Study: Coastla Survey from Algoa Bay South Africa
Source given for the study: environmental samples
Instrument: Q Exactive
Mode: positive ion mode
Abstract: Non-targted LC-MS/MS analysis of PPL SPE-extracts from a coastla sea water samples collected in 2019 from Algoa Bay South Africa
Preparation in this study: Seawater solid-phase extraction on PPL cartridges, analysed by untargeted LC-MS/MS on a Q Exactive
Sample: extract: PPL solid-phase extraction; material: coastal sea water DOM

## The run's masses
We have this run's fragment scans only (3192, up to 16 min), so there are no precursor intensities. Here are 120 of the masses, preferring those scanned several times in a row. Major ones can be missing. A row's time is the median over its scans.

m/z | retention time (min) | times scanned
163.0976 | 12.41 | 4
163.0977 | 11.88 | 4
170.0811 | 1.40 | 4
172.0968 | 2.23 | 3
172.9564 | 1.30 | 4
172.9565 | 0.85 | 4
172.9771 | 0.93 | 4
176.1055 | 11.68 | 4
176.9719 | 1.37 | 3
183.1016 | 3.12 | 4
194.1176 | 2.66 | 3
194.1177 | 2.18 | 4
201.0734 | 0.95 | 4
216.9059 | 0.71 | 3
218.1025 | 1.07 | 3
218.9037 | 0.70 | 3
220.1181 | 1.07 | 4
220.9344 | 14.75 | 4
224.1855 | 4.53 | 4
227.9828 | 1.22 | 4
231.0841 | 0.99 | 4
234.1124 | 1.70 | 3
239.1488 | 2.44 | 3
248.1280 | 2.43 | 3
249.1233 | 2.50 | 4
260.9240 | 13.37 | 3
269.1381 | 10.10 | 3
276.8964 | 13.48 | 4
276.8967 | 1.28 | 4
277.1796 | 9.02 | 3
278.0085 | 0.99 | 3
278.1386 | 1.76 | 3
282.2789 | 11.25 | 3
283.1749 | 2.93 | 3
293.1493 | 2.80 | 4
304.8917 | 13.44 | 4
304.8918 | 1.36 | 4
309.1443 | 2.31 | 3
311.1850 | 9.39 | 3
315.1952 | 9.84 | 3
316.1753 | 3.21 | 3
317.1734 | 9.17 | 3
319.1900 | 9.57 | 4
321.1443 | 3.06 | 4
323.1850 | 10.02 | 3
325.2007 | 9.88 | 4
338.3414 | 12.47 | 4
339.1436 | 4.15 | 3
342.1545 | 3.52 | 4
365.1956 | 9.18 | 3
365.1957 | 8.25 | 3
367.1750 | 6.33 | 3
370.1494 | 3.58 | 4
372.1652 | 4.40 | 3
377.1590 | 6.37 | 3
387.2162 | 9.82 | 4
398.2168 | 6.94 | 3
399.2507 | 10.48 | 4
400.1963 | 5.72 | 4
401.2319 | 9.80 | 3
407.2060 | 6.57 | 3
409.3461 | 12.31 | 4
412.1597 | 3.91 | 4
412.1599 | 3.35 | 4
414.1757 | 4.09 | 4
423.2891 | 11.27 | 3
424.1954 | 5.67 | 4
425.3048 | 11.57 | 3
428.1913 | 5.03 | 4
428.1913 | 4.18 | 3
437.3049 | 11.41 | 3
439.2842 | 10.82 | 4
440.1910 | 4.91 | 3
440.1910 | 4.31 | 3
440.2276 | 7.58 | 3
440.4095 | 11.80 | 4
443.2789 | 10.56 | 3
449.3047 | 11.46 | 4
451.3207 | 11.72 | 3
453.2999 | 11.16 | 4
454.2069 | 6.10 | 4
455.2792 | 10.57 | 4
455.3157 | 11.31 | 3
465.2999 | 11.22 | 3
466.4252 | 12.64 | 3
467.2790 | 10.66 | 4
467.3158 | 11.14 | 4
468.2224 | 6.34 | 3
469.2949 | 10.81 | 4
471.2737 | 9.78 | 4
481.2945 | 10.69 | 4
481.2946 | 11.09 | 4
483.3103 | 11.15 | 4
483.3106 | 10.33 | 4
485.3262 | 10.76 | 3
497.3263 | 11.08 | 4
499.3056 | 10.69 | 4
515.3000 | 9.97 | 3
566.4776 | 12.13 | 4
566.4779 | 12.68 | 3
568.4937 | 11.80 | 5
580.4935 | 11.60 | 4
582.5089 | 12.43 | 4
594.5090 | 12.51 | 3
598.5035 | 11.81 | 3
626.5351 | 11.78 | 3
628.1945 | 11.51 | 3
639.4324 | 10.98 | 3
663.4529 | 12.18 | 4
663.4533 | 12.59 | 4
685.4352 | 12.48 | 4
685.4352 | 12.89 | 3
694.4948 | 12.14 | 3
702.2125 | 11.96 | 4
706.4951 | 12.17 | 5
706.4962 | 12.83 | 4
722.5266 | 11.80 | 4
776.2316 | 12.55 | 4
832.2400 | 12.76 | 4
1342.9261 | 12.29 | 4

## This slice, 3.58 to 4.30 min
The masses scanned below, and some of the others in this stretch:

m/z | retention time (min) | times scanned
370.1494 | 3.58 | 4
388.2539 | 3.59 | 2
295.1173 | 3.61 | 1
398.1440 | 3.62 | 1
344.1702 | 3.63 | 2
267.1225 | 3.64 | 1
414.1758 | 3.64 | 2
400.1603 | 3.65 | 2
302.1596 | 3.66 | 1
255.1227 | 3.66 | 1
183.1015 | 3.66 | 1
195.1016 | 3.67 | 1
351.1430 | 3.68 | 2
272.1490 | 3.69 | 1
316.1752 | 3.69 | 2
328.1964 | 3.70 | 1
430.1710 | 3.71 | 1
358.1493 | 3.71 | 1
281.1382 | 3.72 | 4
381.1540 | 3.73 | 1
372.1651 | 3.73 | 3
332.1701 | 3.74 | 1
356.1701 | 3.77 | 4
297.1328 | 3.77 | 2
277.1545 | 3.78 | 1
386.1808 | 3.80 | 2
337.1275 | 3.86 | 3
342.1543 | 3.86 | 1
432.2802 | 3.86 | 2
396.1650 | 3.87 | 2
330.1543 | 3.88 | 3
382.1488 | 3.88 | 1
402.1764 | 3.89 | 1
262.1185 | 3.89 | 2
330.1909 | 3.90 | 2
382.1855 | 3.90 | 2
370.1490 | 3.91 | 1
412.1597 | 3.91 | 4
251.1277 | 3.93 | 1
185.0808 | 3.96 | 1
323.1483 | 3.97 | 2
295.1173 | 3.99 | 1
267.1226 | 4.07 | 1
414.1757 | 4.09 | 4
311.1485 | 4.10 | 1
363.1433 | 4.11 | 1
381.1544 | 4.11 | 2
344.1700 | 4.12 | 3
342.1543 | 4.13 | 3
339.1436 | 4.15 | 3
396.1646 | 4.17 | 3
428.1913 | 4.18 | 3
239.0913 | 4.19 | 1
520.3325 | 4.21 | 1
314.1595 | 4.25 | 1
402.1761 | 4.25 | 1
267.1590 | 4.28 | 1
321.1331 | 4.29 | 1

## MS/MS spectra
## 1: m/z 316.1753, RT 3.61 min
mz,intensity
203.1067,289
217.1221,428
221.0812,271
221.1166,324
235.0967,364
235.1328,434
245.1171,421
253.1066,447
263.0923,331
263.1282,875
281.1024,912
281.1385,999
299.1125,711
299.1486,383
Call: C15H26NO6+; most likely C15H22O6 as [M+NH4]+. No structure assigned.
Peak assignments:
- 203.1067 C13H15O2+
- 217.1221 C14H17O2+
- 221.0812 C12H13O4+
- 221.1166 C13H17O3+
- 235.0967 C13H15O4+
- 235.1328 C14H19O3+
- 245.1171 C15H17O3+
- 253.1066 C13H17O5+
- 263.1282 C15H19O4+ (2 H2O + NH3 lost)
- 281.1385 C15H21O5+ (H2O + NH3 lost)
- 299.1486 C15H23O6+ (NH3 lost)

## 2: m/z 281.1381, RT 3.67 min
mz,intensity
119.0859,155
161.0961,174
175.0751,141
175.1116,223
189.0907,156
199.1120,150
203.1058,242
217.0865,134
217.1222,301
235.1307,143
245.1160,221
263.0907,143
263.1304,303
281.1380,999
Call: The ion is C15H21O5+.
Peak assignments:
- 119.0859 C9H11+
- 175.0751 C11H11O2+
- 189.0907 C12H13O2+ (C3H8O3 lost)
- 199.1120 C14H15O+
- 203.1058 C13H15O2+ (C2H6O3 lost)
- 217.0865 C13H13O3+
- 217.1222 C14H17O2+ (CH2O2 + H2O lost)
- 281.1380 C15H21O5+ (precursor)

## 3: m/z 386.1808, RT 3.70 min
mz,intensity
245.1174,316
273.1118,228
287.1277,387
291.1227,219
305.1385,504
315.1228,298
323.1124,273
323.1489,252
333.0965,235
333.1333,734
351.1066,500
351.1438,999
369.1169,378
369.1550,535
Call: C18H28NO8+; most likely C18H24O8 as [M+NH4]+. No structure assigned.
Peak assignments:
- 245.1174 C15H17O3+
- 273.1118 C16H17O4+
- 287.1277 C17H19O4+
- 291.1227 C16H19O5+
- 305.1385 C17H21O5+
- 315.1228 C18H19O5+
- 323.1124 C16H19O7+
- 323.1489 C17H23O6+ (CH5NO2 lost)
- 333.1333 C18H21O6+ (2 H2O + NH3 lost)
- 351.1438 C18H23O7+ (H2O + NH3 lost)
- 369.1550 C18H25O8+ (NH3 lost)

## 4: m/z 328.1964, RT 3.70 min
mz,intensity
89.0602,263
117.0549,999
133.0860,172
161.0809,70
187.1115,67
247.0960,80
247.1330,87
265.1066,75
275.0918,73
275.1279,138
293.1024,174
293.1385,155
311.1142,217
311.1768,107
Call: [M+NH4]+ of C13H26O8; a weak lead is COC(=O)COCCOCCOCCOCCOCCO or something close to it.
Structure candidates for C13H26O8 [M+NH4]+, most likely first:
- COC(=O)COCCOCCOCCOCCOCCO, p=24%
- none of these, p=76%
Peak assignments:
- 89.0602 C4H9O2+
- 117.0549 C5H9O3+
- 161.0809 C7H13O4+

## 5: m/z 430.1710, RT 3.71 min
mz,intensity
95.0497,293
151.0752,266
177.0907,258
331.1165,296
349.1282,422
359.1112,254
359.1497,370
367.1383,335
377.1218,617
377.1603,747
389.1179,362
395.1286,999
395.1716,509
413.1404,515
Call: Likely metal adduct ion.

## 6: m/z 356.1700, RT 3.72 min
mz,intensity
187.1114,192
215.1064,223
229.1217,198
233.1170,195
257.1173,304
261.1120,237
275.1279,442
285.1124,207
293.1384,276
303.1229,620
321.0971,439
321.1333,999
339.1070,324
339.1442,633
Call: C17H26NO7+; most likely C17H22O7 as [M+NH4]+. No structure assigned.
Peak assignments:
- 215.1064 C14H15O2+
- 229.1217 C15H17O2+
- 233.1170 C14H17O3+
- 257.1173 C16H17O3+
- 261.1120 C15H17O4+
- 275.1279 C16H19O4+
- 285.1124 C17H17O4+
- 293.1384 C16H21O5+ (CH5NO2 lost)
- 303.1229 C17H19O5+ (2 H2O + NH3 lost)
- 321.1333 C17H21O6+ (H2O + NH3 lost)
- 339.1442 C17H23O7+ (NH3 lost)

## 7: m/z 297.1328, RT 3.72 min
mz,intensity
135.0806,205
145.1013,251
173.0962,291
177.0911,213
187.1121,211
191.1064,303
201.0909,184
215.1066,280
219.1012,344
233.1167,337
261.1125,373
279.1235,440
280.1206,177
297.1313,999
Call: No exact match. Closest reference: artemisinin, CC1CCC2C(C)C(=O)OC3OC4(C)CCC1C32OO4 ([M+H-H2O]+ 265.1434), shifted by +31.9898 (+O2). Ion formula C15H21O6+. The link is tentative.
Peak assignments:
- 177.0911 C11H13O2+
- 191.1064 C12H15O2+
- 215.1066 C14H15O2+
- 219.1012 C13H15O3+ (C2H6O3 lost)
- 233.1167 C14H17O3+ (CH2O2 + H2O lost)
- 261.1125 C15H17O4+ (2 H2O lost)
- 279.1235 C15H19O5+ (H2O lost)
- 297.1313 C15H21O6+ (precursor)

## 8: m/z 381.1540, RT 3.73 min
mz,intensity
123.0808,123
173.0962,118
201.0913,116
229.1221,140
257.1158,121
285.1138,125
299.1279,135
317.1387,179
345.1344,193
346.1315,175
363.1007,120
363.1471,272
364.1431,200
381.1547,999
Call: C19H25O8+; most likely C19H24O8 as [M+H]+. No structure assigned.
Peak assignments:
- 201.0913 C13H13O2+
- 229.1221 C15H17O2+
- 299.1279 C18H19O4+
- 317.1387 C18H21O5+ (CH2O2 + H2O lost)
- 381.1547 C19H25O8+ (precursor)

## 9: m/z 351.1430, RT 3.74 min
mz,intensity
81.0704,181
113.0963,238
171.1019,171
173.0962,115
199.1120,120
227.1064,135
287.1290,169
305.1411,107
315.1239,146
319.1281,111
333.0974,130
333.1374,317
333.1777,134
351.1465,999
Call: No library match. No confident formula. Fragments with one fitting formula: 171.1019 C9H15O3+, 113.0963 C7H13O+.

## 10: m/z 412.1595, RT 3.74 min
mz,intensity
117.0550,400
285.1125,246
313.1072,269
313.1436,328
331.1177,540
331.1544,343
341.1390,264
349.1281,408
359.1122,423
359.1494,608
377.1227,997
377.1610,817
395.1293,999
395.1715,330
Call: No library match. No confident formula. Neutral losses: H2O + NH3 to 377.1227. Fragments with one fitting formula: 117.0550 C5H9O3+.

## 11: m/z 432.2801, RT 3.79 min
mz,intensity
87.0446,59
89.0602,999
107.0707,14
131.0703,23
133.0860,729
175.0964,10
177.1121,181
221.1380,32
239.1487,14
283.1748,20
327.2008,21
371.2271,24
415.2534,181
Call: Likely Nonaethylene glycol, OCCOCCOCCOCCOCCOCCOCCOCCOCCO (C18H38O10, [M+NH4]+). Class: Organooxygen compounds.
Structure candidates for C18H38O10 [M+NH4]+, most likely first:
- Nonaethylene glycol, OCCOCCOCCOCCOCCOCCOCCOCCOCCO, p=88%
- none of these, p=12%
Peak assignments:
- 87.0446 C4H7O2+
- 89.0602 C4H9O2+
- 177.1121 C8H17O4+
- 415.2534 C18H39O10+ (NH3 lost)

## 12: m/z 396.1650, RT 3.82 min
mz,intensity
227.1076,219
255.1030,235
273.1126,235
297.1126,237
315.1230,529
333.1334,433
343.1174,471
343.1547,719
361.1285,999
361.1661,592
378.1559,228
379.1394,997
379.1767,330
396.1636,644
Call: C19H26NO8+; most likely C19H22O8 as [M+NH4]+. No structure assigned.
Peak assignments:
- 227.1076 C15H15O2+
- 273.1126 C16H17O4+
- 297.1126 C18H17O4+
- 315.1230 C18H19O5+
- 333.1334 C18H21O6+ (CH5NO2 lost)
- 343.1174 C19H19O6+ (2 H2O + NH3 lost)
- 361.1285 C19H21O7+ (H2O + NH3 lost)
- 379.1394 C19H23O8+ (NH3 lost)
- 396.1636 C19H26NO8+ (precursor)

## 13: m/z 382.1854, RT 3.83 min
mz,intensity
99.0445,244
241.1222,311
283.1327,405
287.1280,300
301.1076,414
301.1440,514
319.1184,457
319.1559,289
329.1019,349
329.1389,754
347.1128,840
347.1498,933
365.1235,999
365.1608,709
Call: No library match. No confident formula. Neutral losses: H2O + NH3 to 347.1498. Fragments with one fitting formula: 99.0445 C5H7O2+.

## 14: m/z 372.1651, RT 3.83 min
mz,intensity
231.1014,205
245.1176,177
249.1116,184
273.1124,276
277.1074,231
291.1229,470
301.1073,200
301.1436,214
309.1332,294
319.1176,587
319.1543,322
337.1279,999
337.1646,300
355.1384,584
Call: C17H26NO8+; most likely C17H22O8 as [M+NH4]+. No structure assigned.
Peak assignments:
- 231.1014 C14H15O3+
- 245.1176 C15H17O3+
- 249.1116 C14H17O4+
- 273.1124 C16H17O4+
- 277.1074 C15H17O5+
- 291.1229 C16H19O5+
- 301.1073 C17H17O5+
- 309.1332 C16H21O6+ (CH5NO2 lost)
- 319.1176 C17H19O6+ (2 H2O + NH3 lost)
- 337.1279 C17H21O7+ (H2O + NH3 lost)
- 355.1384 C17H23O8+ (NH3 lost)

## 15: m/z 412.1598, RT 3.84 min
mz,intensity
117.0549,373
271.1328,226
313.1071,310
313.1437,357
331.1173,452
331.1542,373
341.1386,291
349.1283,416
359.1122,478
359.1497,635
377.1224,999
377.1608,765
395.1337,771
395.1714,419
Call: C19H26NO9+; most likely C19H22O9 as [M+NH4]+. No structure assigned.
Peak assignments:
- 117.0549 C5H9O3+
- 271.1328 C17H19O3+
- 313.1071 C18H17O5+
- 331.1173 C18H19O6+
- 349.1283 C18H21O7+ (CH5NO2 lost)
- 359.1122 C19H19O7+ (2 H2O + NH3 lost)
- 377.1224 C19H21O8+ (H2O + NH3 lost)
- 395.1337 C19H23O9+ (NH3 lost)

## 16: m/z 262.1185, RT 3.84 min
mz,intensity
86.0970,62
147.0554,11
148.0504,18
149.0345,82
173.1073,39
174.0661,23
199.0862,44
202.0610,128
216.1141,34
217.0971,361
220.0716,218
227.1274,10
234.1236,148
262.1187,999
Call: Neutral formula C13H15N3O3 ([M+H]+); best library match Imazapyr, SMILES C1(=O)NC(c2ncccc2C(=O)O)=NC1(C)C(C)C.
Peak assignments:
- 86.0970 C5H12N+
- 147.0554 C8H7N2O+
- 148.0504 C7H6N3O+
- 149.0345 C7H5N2O2+
- 174.0661 C9H8N3O+ (C4H8O2 lost)
- 199.0862 C12H11N2O+ (CH5NO2 lost)
- 202.0610 C10H8N3O2+ (C3H8O lost)
- 216.1141 C12H14N3O+ (CH2O2 lost)
- 217.0971 C12H13N2O2+ (CH3NO lost)
- 220.0716 C10H10N3O3+ (C3H6 lost)
- 234.1236 C12H16N3O2+ (CO lost)
- 262.1187 C13H16N3O3+ (precursor)

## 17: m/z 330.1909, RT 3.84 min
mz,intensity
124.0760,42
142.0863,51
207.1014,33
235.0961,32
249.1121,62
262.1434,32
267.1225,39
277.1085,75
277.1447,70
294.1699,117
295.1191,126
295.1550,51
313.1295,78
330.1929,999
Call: The ion is C16H28NO6+.
Peak assignments:
- 235.0961 C13H15O4+
- 249.1121 C14H17O4+
- 262.1434 C15H20NO3+
- 267.1225 C14H19O5+
- 294.1699 C16H24NO4+ (2 H2O lost)
- 330.1929 C16H28NO6+ (precursor)

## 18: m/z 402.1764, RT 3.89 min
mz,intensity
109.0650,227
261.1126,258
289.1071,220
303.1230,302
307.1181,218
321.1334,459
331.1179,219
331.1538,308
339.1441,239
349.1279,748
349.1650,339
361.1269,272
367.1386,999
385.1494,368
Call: C18H28NO9+; most likely C18H24O9 as [M+NH4]+. No structure assigned.
Peak assignments:
- 109.0650 C7H9O+
- 261.1126 C15H17O4+
- 289.1071 C16H17O5+
- 303.1230 C17H19O5+
- 307.1181 C16H19O6+
- 321.1334 C17H21O6+
- 331.1179 C18H19O6+
- 339.1441 C17H23O7+ (CH5NO2 lost)
- 349.1279 C18H21O7+ (2 H2O + NH3 lost)
- 367.1386 C18H23O8+ (H2O + NH3 lost)
- 385.1494 C18H25O9+ (NH3 lost)

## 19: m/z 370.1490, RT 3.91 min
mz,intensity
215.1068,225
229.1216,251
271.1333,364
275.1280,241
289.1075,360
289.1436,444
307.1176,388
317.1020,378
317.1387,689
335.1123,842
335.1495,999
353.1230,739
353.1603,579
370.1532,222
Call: C17H24NO8+; most likely C17H20O8 as [M+NH4]+. No structure assigned.
Peak assignments:
- 215.1068 C14H15O2+
- 229.1216 C15H17O2+
- 275.1280 C16H19O4+ (CH5NO4 lost)
- 289.1075 C16H17O5+
- 307.1176 C16H19O6+ (CH5NO2 lost)
- 317.1020 C17H17O6+ (2 H2O + NH3 lost)
- 335.1123 C17H19O7+ (H2O + NH3 lost)
- 353.1230 C17H21O8+ (NH3 lost)
- 370.1532 C17H24NO8+ (precursor)

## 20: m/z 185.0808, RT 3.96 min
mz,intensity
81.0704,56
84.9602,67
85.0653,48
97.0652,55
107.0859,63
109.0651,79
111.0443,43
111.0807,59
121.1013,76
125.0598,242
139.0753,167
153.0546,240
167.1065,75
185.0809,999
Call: C9H13O4+; most likely C9H12O4 as [M+H]+. No structure assigned.
Peak assignments:
- 81.0704 C6H9+
- 85.0653 C5H9O+
- 97.0652 C6H9O+ (C3H4O3 lost)
- 107.0859 C8H11+ (CH2O4 lost)
- 109.0651 C7H9O+ (C2H4O3 lost)
- 111.0443 C6H7O2+ (C3H6O2 lost)
- 111.0807 C7H11O+ (C2H2O3 lost)
- 125.0598 C7H9O2+ (C2H4O2 lost)
- 139.0753 C8H11O2+ (CH2O2 lost)
- 153.0546 C8H9O3+ (CH4O lost)
- 185.0809 C9H13O4+ (precursor)

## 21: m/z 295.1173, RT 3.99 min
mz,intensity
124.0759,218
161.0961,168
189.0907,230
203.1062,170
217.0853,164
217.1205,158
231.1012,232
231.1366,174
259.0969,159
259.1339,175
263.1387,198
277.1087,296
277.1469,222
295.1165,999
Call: C15H19O6+; most likely C15H18O6 as [M+H]+. No structure assigned.
Structure candidates for C15H18O6 [M+H]+, most likely first:
- Merrilactone A, CC12OC3C4(C)C(=O)OCC4(C)C4(CC1O)OC(=O)CC324, p=10%
- none of these, p=90%
Peak assignments:
- 189.0907 C12H13O2+
- 203.1062 C13H15O2+ (C2H4O4 lost)
- 217.0853 C13H13O3+ (C2H6O3 lost)
- 231.1012 C14H15O3+ (CH2O2 + H2O lost)
- 259.0969 C15H15O4+ (2 H2O lost)
- 295.1165 C15H19O6+ (precursor)

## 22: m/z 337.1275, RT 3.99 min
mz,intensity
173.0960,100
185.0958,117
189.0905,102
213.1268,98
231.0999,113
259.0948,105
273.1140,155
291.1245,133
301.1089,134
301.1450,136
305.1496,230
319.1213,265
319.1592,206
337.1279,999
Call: Ion formula probably C17H21O7+.

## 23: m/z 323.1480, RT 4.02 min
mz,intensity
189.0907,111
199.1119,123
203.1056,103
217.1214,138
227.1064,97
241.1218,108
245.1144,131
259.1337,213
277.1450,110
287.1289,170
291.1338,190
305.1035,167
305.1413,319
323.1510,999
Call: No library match. No confident formula.

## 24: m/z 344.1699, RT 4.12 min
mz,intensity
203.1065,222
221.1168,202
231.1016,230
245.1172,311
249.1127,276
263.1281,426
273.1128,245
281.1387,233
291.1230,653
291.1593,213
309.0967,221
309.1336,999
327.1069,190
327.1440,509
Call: Level 3: related to the [M+NH4]+ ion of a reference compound, C=C1C(=O)OC2C1CCC(C)C1(CCC(=O)O1)C2(C)O, with +CH2O2 (+46.0055 Da). Ion C16H26NO7+, neutral C16H22O7. The formula is firmer than the structure.
Peak assignments:
- 203.1065 C13H15O2+
- 221.1168 C13H17O3+
- 231.1016 C14H15O3+
- 245.1172 C15H17O3+
- 249.1127 C14H17O4+
- 263.1281 C15H19O4+
- 273.1128 C16H17O4+
- 281.1387 C15H21O5+ (CH5NO2 lost)
- 291.1230 C16H19O5+ (2 H2O + NH3 lost)
- 309.1336 C16H21O6+ (H2O + NH3 lost)
- 327.1440 C16H23O7+ (NH3 lost)

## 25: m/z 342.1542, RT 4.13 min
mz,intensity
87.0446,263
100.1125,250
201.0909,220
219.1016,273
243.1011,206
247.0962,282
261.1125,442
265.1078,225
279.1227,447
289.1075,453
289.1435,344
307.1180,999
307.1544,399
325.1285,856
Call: The ion is C16H24NO7+.
Peak assignments:
- 87.0446 C4H7O2+
- 201.0909 C13H13O2+
- 219.1016 C13H15O3+
- 243.1011 C15H15O3+
- 247.0962 C14H15O4+
- 261.1125 C15H17O4+
- 265.1078 C14H17O5+ (C2H7NO2 lost)
- 279.1227 C15H19O5+ (CH5NO2 lost)
- 289.1075 C16H17O5+ (2 H2O + NH3 lost)
- 307.1180 C16H19O6+ (H2O + NH3 lost)
- 325.1285 C16H21O7+ (NH3 lost)

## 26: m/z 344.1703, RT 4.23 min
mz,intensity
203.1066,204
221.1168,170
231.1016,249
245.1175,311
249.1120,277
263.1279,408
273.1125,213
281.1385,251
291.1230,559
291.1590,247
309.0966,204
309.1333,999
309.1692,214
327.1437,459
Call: C16H26NO7+; most likely C16H22O7 as [M+NH4]+. No structure assigned.
Peak assignments:
- 203.1066 C13H15O2+
- 221.1168 C13H17O3+
- 231.1016 C14H15O3+
- 245.1175 C15H17O3+
- 249.1120 C14H17O4+
- 263.1279 C15H19O4+
- 273.1125 C16H17O4+
- 281.1385 C15H21O5+ (CH5NO2 lost)
- 291.1230 C16H19O5+ (2 H2O + NH3 lost)
- 309.1333 C16H21O6+ (H2O + NH3 lost)
- 327.1437 C16H23O7+ (NH3 lost)

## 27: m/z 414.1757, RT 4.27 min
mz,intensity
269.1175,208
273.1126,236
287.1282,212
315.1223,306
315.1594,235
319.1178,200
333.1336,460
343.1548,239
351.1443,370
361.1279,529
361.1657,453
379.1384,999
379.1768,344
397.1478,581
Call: C19H28NO9+; most likely C19H24O9 as [M+NH4]+. No structure assigned.
Peak assignments:
- 269.1175 C17H17O3+
- 273.1126 C16H17O4+
- 287.1282 C17H19O4+
- 315.1223 C18H19O5+
- 319.1178 C17H19O6+
- 333.1336 C18H21O6+
- 351.1443 C18H23O7+ (CH5NO2 lost)
- 361.1279 C19H21O7+ (2 H2O + NH3 lost)
- 379.1384 C19H23O8+ (H2O + NH3 lost)

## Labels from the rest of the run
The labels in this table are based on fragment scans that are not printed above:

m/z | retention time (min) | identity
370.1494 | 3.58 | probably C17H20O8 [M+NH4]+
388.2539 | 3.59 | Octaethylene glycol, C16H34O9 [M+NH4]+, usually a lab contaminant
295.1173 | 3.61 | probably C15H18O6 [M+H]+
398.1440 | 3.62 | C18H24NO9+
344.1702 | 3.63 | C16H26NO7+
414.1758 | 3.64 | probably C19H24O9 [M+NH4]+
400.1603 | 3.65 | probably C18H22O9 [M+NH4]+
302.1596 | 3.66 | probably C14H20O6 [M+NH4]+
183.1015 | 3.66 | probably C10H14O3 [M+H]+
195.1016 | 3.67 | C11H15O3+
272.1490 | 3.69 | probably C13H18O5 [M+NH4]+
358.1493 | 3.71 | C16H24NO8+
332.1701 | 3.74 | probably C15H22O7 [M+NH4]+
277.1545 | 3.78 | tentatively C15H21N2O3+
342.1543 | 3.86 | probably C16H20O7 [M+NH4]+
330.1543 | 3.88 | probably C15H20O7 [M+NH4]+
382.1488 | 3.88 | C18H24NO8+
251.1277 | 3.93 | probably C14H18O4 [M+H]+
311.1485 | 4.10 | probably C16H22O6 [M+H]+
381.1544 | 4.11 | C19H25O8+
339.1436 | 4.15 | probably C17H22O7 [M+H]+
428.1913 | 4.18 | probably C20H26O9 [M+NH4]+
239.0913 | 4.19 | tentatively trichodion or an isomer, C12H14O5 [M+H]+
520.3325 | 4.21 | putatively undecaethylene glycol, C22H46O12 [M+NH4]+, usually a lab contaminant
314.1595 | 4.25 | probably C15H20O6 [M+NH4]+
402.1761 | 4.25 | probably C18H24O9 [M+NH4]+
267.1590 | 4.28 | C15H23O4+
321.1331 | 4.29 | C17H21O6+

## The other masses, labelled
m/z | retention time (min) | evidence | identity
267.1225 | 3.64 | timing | probably [M+H-H2O]+ of the molecule that gives 302.1596 (C14H20O6)
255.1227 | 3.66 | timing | probably [M+H]+ of the molecule that gives 272.1490 (C13H18O5)
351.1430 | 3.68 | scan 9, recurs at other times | not assigned (perhaps background, or a peak's tail)
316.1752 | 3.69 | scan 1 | probably C15H22O6 [M+NH4]+
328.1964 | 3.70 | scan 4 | tentatively COC(=O)COCCOCCOCCOCCOCCO or an isomer, C13H26O8 [M+NH4]+, usually a lab contaminant
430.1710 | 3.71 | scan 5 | probably a metal adduct ion
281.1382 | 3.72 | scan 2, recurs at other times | C15H21O5+ (perhaps background, or a peak's tail)
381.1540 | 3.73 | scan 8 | probably C19H24O8 [M+H]+
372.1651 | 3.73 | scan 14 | probably C17H22O8 [M+NH4]+
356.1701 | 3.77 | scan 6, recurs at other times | probably C17H22O7 [M+NH4]+ (perhaps background, or a peak's tail)
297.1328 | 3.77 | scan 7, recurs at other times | C15H21O6+ (perhaps background, or a peak's tail)
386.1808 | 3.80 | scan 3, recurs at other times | probably C18H24O8 [M+NH4]+ (perhaps background, or a peak's tail)
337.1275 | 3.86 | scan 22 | tentatively C17H21O7+
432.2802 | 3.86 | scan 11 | likely Nonaethylene glycol, C18H38O10 [M+NH4]+, usually a lab contaminant
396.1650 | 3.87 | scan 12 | probably C19H22O8 [M+NH4]+
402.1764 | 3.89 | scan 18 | probably C18H24O9 [M+NH4]+
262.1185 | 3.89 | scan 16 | putatively Imazapyr, C13H15N3O3 [M+H]+
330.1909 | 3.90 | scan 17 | C16H28NO6+
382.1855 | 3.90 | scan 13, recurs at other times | not assigned (perhaps background, or a peak's tail)
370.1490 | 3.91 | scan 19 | probably C17H20O8 [M+NH4]+
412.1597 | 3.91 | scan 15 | probably C19H22O9 [M+NH4]+
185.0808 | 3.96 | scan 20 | probably C9H12O4 [M+H]+
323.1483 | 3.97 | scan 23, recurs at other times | not assigned (perhaps background, or a peak's tail)
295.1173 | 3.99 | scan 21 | probably C15H18O6 [M+H]+
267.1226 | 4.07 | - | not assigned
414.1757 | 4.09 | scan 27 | probably C19H24O9 [M+NH4]+
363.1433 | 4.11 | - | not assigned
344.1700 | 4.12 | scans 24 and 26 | probably C16H22O7 [M+NH4]+
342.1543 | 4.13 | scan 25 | C16H24NO7+
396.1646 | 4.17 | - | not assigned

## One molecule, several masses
- At 3.66 min, 2 masses probably come from one molecule, C14H20O6: 302.1596 [M+NH4]+ and 267.1225 [M+H-H2O]+.
- At 3.69 min, 2 masses probably come from one molecule, C13H18O5: 272.1490 [M+NH4]+ and 255.1227 [M+H]+.